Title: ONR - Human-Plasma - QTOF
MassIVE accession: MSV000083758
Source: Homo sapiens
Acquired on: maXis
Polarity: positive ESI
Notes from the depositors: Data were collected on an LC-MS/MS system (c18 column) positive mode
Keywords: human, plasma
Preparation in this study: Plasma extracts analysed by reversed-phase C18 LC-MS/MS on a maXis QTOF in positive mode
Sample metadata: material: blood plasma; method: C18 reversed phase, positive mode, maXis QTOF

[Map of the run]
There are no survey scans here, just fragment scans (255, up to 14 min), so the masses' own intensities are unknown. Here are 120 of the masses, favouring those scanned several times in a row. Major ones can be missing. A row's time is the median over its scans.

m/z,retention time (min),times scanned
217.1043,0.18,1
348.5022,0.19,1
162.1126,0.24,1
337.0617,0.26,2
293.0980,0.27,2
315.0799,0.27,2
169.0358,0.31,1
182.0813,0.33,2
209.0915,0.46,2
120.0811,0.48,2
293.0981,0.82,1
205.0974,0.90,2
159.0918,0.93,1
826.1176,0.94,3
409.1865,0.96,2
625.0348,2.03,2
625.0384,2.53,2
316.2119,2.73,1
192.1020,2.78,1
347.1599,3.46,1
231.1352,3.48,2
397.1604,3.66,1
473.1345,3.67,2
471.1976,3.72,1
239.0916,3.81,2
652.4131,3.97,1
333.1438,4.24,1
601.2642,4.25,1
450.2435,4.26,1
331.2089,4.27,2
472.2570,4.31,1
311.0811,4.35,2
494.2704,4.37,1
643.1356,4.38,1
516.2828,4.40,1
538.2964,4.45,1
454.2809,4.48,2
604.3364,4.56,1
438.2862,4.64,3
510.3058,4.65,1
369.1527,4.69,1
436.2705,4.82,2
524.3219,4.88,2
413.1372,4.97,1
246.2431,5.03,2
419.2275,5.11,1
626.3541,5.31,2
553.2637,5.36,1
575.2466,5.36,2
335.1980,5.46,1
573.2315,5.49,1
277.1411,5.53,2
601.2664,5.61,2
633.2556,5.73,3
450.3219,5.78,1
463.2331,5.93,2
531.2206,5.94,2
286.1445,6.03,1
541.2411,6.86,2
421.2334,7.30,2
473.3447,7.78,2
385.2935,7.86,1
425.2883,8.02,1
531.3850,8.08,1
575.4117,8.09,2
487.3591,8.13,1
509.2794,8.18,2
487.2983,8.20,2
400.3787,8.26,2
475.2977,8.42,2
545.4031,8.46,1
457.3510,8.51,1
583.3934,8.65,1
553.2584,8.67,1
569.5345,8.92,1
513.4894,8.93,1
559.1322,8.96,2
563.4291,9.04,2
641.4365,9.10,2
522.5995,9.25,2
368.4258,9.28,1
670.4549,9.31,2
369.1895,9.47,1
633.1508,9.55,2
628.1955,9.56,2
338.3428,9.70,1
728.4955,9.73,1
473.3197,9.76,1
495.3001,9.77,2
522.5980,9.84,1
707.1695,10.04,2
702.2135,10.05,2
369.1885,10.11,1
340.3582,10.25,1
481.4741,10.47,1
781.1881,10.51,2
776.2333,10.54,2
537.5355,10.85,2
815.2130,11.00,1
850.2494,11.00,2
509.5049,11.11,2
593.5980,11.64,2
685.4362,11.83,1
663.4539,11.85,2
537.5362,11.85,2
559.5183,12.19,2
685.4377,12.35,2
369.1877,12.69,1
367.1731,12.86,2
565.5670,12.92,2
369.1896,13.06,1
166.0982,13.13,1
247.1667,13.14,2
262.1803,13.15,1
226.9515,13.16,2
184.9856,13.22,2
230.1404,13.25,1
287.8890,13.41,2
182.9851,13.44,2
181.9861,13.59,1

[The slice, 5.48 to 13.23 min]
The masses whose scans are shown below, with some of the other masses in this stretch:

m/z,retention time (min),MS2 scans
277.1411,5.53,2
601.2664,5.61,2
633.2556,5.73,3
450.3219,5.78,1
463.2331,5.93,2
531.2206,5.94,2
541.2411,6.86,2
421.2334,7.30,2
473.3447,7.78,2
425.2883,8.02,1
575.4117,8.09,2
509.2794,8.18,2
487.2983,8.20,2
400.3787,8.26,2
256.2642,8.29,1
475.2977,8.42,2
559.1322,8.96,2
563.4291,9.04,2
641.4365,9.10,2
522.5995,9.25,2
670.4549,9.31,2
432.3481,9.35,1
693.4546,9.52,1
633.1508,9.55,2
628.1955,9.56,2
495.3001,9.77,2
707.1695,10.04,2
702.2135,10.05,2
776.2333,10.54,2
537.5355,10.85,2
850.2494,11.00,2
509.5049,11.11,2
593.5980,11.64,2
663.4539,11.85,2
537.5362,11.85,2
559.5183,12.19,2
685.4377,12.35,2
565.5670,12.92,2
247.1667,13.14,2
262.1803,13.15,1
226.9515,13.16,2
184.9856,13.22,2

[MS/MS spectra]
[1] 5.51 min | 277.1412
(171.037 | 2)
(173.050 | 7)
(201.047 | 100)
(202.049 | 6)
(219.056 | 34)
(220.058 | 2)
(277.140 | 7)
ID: Ion formula C14H22NaO4+; adduct and structure open. Another ion of the same compound would help confirm this. Some main peaks are unassigned, so the spectrum may be mixed.

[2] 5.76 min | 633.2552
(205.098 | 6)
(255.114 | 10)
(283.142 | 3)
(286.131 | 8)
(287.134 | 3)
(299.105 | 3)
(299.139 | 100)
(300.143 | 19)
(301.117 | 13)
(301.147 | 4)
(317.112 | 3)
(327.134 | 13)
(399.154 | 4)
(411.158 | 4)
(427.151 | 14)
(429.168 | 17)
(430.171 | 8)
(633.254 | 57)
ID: Fragment formulas: 429.168 C22H25N2O7+, 427.151 C22H23N2O7+, 299.139 C17H19N2O3+. Best ion formula, uncertain: C33H37N4O9+. Estimated probability 0.66.

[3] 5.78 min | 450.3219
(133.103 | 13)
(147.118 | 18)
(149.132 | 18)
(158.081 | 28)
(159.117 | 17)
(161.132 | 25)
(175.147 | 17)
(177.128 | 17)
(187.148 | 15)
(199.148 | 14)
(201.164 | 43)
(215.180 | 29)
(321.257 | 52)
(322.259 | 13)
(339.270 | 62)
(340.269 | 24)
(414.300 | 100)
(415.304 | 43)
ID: Fragments: 414.300 C26H40NO3+, 339.270 C24H35O+, 215.180 C16H23+, 201.164 C15H21+, 158.081 C7H12NO3+, 147.118 C11H15+. glycodeoxycholic acid, CC(CCC(=O)NCC(=O)O)C1CCC2C3CCC4CC(O)CCC4(C)C3CC(O)C12C or a close isomer (C26H43NO5, [M+H]+). Estimated probability 0.98. Likely class: Steroids and steroid derivatives.
Chance of each structure for C26H43NO5 [M+H]+: 0.48 glycodeoxycholic acid, CC(CCC(=O)NCC(=O)O)C1CCC2C3CCC4CC(O)CCC4(C)C3CC(O)C12C; 0.11 Glycoursodeoxycholic acid, CC(CCC(=O)NCC(=O)O)C1CCC2C3C(O)CC4CC(O)CCC4(C)C3CCC12C; 0.05 Glycohyodeoxycholic acid, CC(CCC(=O)NCC(=O)O)C1CCC2C3CC(O)C4CC(O)CCC4(C)C3CCC12C; 0.36 none of these

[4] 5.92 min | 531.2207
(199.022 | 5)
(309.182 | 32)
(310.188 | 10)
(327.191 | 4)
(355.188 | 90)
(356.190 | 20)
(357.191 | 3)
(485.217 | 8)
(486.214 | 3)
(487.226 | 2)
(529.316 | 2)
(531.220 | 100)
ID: Precursor loses C6H8O6 to 355.188. Likely formula C26H36O10 ([M+Na]+, ion C26H36NaO10+). Estimated probability 0.90.

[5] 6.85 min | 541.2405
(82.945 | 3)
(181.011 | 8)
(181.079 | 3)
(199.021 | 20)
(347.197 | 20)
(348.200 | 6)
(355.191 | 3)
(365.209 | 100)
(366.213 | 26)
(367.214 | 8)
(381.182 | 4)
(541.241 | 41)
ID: Likely formula C28H38O9 ([M+Na]+, ion C28H38NaO9+). Estimated probability 0.98.

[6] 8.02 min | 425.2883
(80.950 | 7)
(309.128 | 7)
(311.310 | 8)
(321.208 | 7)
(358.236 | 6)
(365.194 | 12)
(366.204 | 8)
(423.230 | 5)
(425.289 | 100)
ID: Best ion formula, uncertain: C22H42NaO6+. A better scan would help confirm this.

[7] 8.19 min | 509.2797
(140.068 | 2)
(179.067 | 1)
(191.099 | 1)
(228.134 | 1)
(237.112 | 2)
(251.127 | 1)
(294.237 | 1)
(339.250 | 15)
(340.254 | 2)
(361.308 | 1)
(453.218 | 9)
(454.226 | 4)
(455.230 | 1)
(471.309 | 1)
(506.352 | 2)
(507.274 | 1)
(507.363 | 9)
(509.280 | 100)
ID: Precursor loses C4H8 to 453.218. Ion formula C29H43NaO4P+; adduct and structure open. Another ion of the same compound would help confirm this.

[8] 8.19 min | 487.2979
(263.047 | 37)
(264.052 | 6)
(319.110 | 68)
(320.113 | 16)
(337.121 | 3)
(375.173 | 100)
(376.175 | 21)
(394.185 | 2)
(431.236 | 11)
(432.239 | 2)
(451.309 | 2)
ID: Precursor loses C4H8 to 431.236. [M+H]+ of C29H43O4P; best candidate, uncertain: CC(C)(C)c1cc2c(c(C(C)(C)C)c1)OP(=O)(O)Oc1c(cc(C(C)(C)C)cc1C(C)(C)C)C2. A better scan would help confirm this. Estimated probability 0.53.
Chance of each structure for C29H43O4P [M+H]+: 0.53 CC(C)(C)c1cc2c(c(C(C)(C)C)c1)OP(=O)(O)Oc1c(cc(C(C)(C)C)cc1C(C)(C)C)C2; 0.47 none of these

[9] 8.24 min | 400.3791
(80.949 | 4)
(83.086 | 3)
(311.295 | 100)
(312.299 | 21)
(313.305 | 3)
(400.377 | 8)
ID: [M]+ of C24H50NO3; a weak lead is 2-hydroxyethyl-dimethyl-(2-octadecanoyloxyethyl)azanium, CCCCCCCCCCCCCCCCCC(=O)OCC[N+](C)(C)CCO or something close to it. Estimated probability 0.59.

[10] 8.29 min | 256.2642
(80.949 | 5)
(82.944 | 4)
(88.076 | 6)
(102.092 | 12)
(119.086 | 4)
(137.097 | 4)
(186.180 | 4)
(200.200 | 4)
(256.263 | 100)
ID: Assigned product ions: 102.092 C5H12NO+, 88.076 C4H10NO+. Likely formula C16H33NO ([M+H]+, ion C16H34NO+).

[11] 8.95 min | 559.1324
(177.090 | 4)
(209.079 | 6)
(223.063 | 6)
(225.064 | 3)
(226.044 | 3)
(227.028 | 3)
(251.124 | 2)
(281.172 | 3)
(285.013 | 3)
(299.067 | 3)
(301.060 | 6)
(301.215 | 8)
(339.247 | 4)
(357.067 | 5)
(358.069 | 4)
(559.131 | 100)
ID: Reads as siloxane background ion. A better scan would help confirm this. Estimated probability 0.93.

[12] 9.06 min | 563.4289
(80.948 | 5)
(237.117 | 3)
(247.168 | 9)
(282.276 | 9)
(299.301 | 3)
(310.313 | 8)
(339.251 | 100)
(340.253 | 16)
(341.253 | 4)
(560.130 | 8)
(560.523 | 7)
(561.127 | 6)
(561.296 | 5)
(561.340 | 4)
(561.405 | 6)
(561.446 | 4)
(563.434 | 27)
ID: Likely formula C32H60O6 ([M+Na]+, ion C32H60NaO6+). A better scan would help confirm this. Estimated probability 0.72.

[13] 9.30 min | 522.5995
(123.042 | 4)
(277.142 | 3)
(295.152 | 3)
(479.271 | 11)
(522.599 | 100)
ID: Best ion formula, uncertain: C36H76N+. A better scan would help confirm this.

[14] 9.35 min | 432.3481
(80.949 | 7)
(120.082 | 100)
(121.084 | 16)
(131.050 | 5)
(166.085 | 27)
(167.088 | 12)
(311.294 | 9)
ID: Level 2: C27H45NO3 | [M+H]+ | CCCCCCCCCCCCCCCCCC(=O)NC(Cc1ccccc1)C(=O)O Branching and double-bond position are not determined by this spectrum.

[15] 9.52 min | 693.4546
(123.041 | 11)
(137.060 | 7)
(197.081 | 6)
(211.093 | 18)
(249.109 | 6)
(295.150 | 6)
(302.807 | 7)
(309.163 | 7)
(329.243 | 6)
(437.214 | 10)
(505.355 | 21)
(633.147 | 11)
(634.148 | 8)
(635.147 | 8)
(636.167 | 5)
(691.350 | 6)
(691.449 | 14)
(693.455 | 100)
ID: Ion formula C37H66NaO10+; adduct and structure open. A better scan would help confirm this.

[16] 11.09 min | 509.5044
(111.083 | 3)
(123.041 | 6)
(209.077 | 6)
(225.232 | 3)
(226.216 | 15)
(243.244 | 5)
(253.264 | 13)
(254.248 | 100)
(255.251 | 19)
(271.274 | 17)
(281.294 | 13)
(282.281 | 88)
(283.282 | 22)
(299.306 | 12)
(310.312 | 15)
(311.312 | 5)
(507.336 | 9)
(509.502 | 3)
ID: Assigned product ions: 282.281 C18H36NO+, 271.274 C16H35N2O+, 254.248 C16H32NO+. Likely formula C32H64N2O2 ([M+H]+, ion C32H65N2O2+). Estimated probability 0.95. Likely class: Fatty Acyls.
Chance of each structure for C32H64N2O2 [M+H]+: 0.50 N-[2-(tetradecanoylamino)ethyl]hexadecanamide, CCCCCCCCCCCCCCCC(=O)NCCNC(=O)CCCCCCCCCCCCC; 0.50 none of these

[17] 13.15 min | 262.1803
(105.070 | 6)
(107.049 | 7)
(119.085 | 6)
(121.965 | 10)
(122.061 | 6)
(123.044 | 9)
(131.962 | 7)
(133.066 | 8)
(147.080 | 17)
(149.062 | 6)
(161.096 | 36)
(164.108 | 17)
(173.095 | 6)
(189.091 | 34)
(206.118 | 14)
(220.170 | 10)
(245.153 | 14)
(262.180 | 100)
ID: Assigned ions: 189.091 C12H13O2+, 161.096 C11H13O+, 147.080 C10H11O+. Ion formula C16H24NO2+; adduct and structure open. Estimated probability 0.98.

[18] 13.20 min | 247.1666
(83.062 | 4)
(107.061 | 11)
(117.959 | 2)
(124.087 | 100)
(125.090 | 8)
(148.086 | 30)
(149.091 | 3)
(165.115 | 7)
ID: Ion formula C12H19N6+; adduct and structure open. Another ion of the same compound would help confirm this. Estimated probability 0.95.

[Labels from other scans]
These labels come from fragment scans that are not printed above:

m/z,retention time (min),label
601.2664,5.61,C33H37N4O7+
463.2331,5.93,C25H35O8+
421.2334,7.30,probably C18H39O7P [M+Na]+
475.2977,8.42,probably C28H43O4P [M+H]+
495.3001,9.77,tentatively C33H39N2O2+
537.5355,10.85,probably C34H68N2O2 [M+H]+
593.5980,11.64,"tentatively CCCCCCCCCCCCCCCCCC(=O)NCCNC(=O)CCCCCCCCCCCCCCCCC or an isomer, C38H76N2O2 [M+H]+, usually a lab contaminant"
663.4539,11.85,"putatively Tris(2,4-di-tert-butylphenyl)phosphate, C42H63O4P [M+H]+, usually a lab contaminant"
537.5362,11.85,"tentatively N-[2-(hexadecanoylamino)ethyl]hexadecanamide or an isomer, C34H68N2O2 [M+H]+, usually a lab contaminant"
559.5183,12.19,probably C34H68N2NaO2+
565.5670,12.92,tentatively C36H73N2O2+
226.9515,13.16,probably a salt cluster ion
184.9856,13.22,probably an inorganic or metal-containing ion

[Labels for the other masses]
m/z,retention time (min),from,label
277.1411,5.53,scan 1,probably C14H22NaO4+ (the spectrum may be mixed)
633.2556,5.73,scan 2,tentatively C33H37N4O9+
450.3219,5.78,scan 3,"glycodeoxycholic acid or an isomer, C26H43NO5 [M+H]+"
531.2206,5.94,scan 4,probably C26H36O10 [M+Na]+
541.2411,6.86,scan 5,probably C28H38O9 [M+Na]+
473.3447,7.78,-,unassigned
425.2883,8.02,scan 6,tentatively C22H42NaO6+
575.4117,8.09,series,"probably a PEG-type polymer or detergent, one of a series 44.026 Da apart in neutral mass"
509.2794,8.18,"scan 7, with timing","probably [M+Na]+ of the molecule that gives 487.2983 (C29H43O4P), usually a lab contaminant"
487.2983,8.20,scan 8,"tentatively CC(C)(C)c1cc2c(c(C(C)(C)C)c1)OP(=O)(O)Oc1c(cc(C(C)(C)C)cc1C(C)(C)C)C2, C29H43O4P [M+H]+, usually a lab contaminant"
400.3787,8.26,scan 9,"tentatively 2-hydroxyethyl-dimethyl-(2-octadecanoyloxyethyl)azanium or an isomer, C24H50NO3 [M]+, usually a lab contaminant"
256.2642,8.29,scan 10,probably C16H33NO [M+H]+
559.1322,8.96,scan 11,probably a siloxane background ion
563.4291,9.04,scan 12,probably C32H60O6 [M+Na]+
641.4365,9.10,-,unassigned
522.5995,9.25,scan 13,tentatively C36H76N+
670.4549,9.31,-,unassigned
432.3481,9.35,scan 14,"putatively CCCCCCCCCCCCCCCCCC(=O)NC(Cc1ccccc1)C(=O)O or an isomer, C27H45NO3 [M+H]+"
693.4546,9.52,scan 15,probably C37H66NaO10+
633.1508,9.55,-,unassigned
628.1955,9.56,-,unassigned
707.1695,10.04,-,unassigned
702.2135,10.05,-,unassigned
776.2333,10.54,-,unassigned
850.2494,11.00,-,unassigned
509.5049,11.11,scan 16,probably C32H64N2O2 [M+H]+
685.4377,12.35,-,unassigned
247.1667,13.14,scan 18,probably C12H19N6+
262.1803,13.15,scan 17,C16H24NO2+

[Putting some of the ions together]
- At 8.20 min, 2 masses probably come from one molecule, tentatively CC(C)(C)c1cc2c(c(C(C)(C)C)c1)OP(=O)(O)Oc1c(cc(C(C)(C)C)cc1C(C)(C)C)C2 (C29H43O4P), usually a lab contaminant: 487.2983 [M+H]+ and 509.2794 [M+Na]+.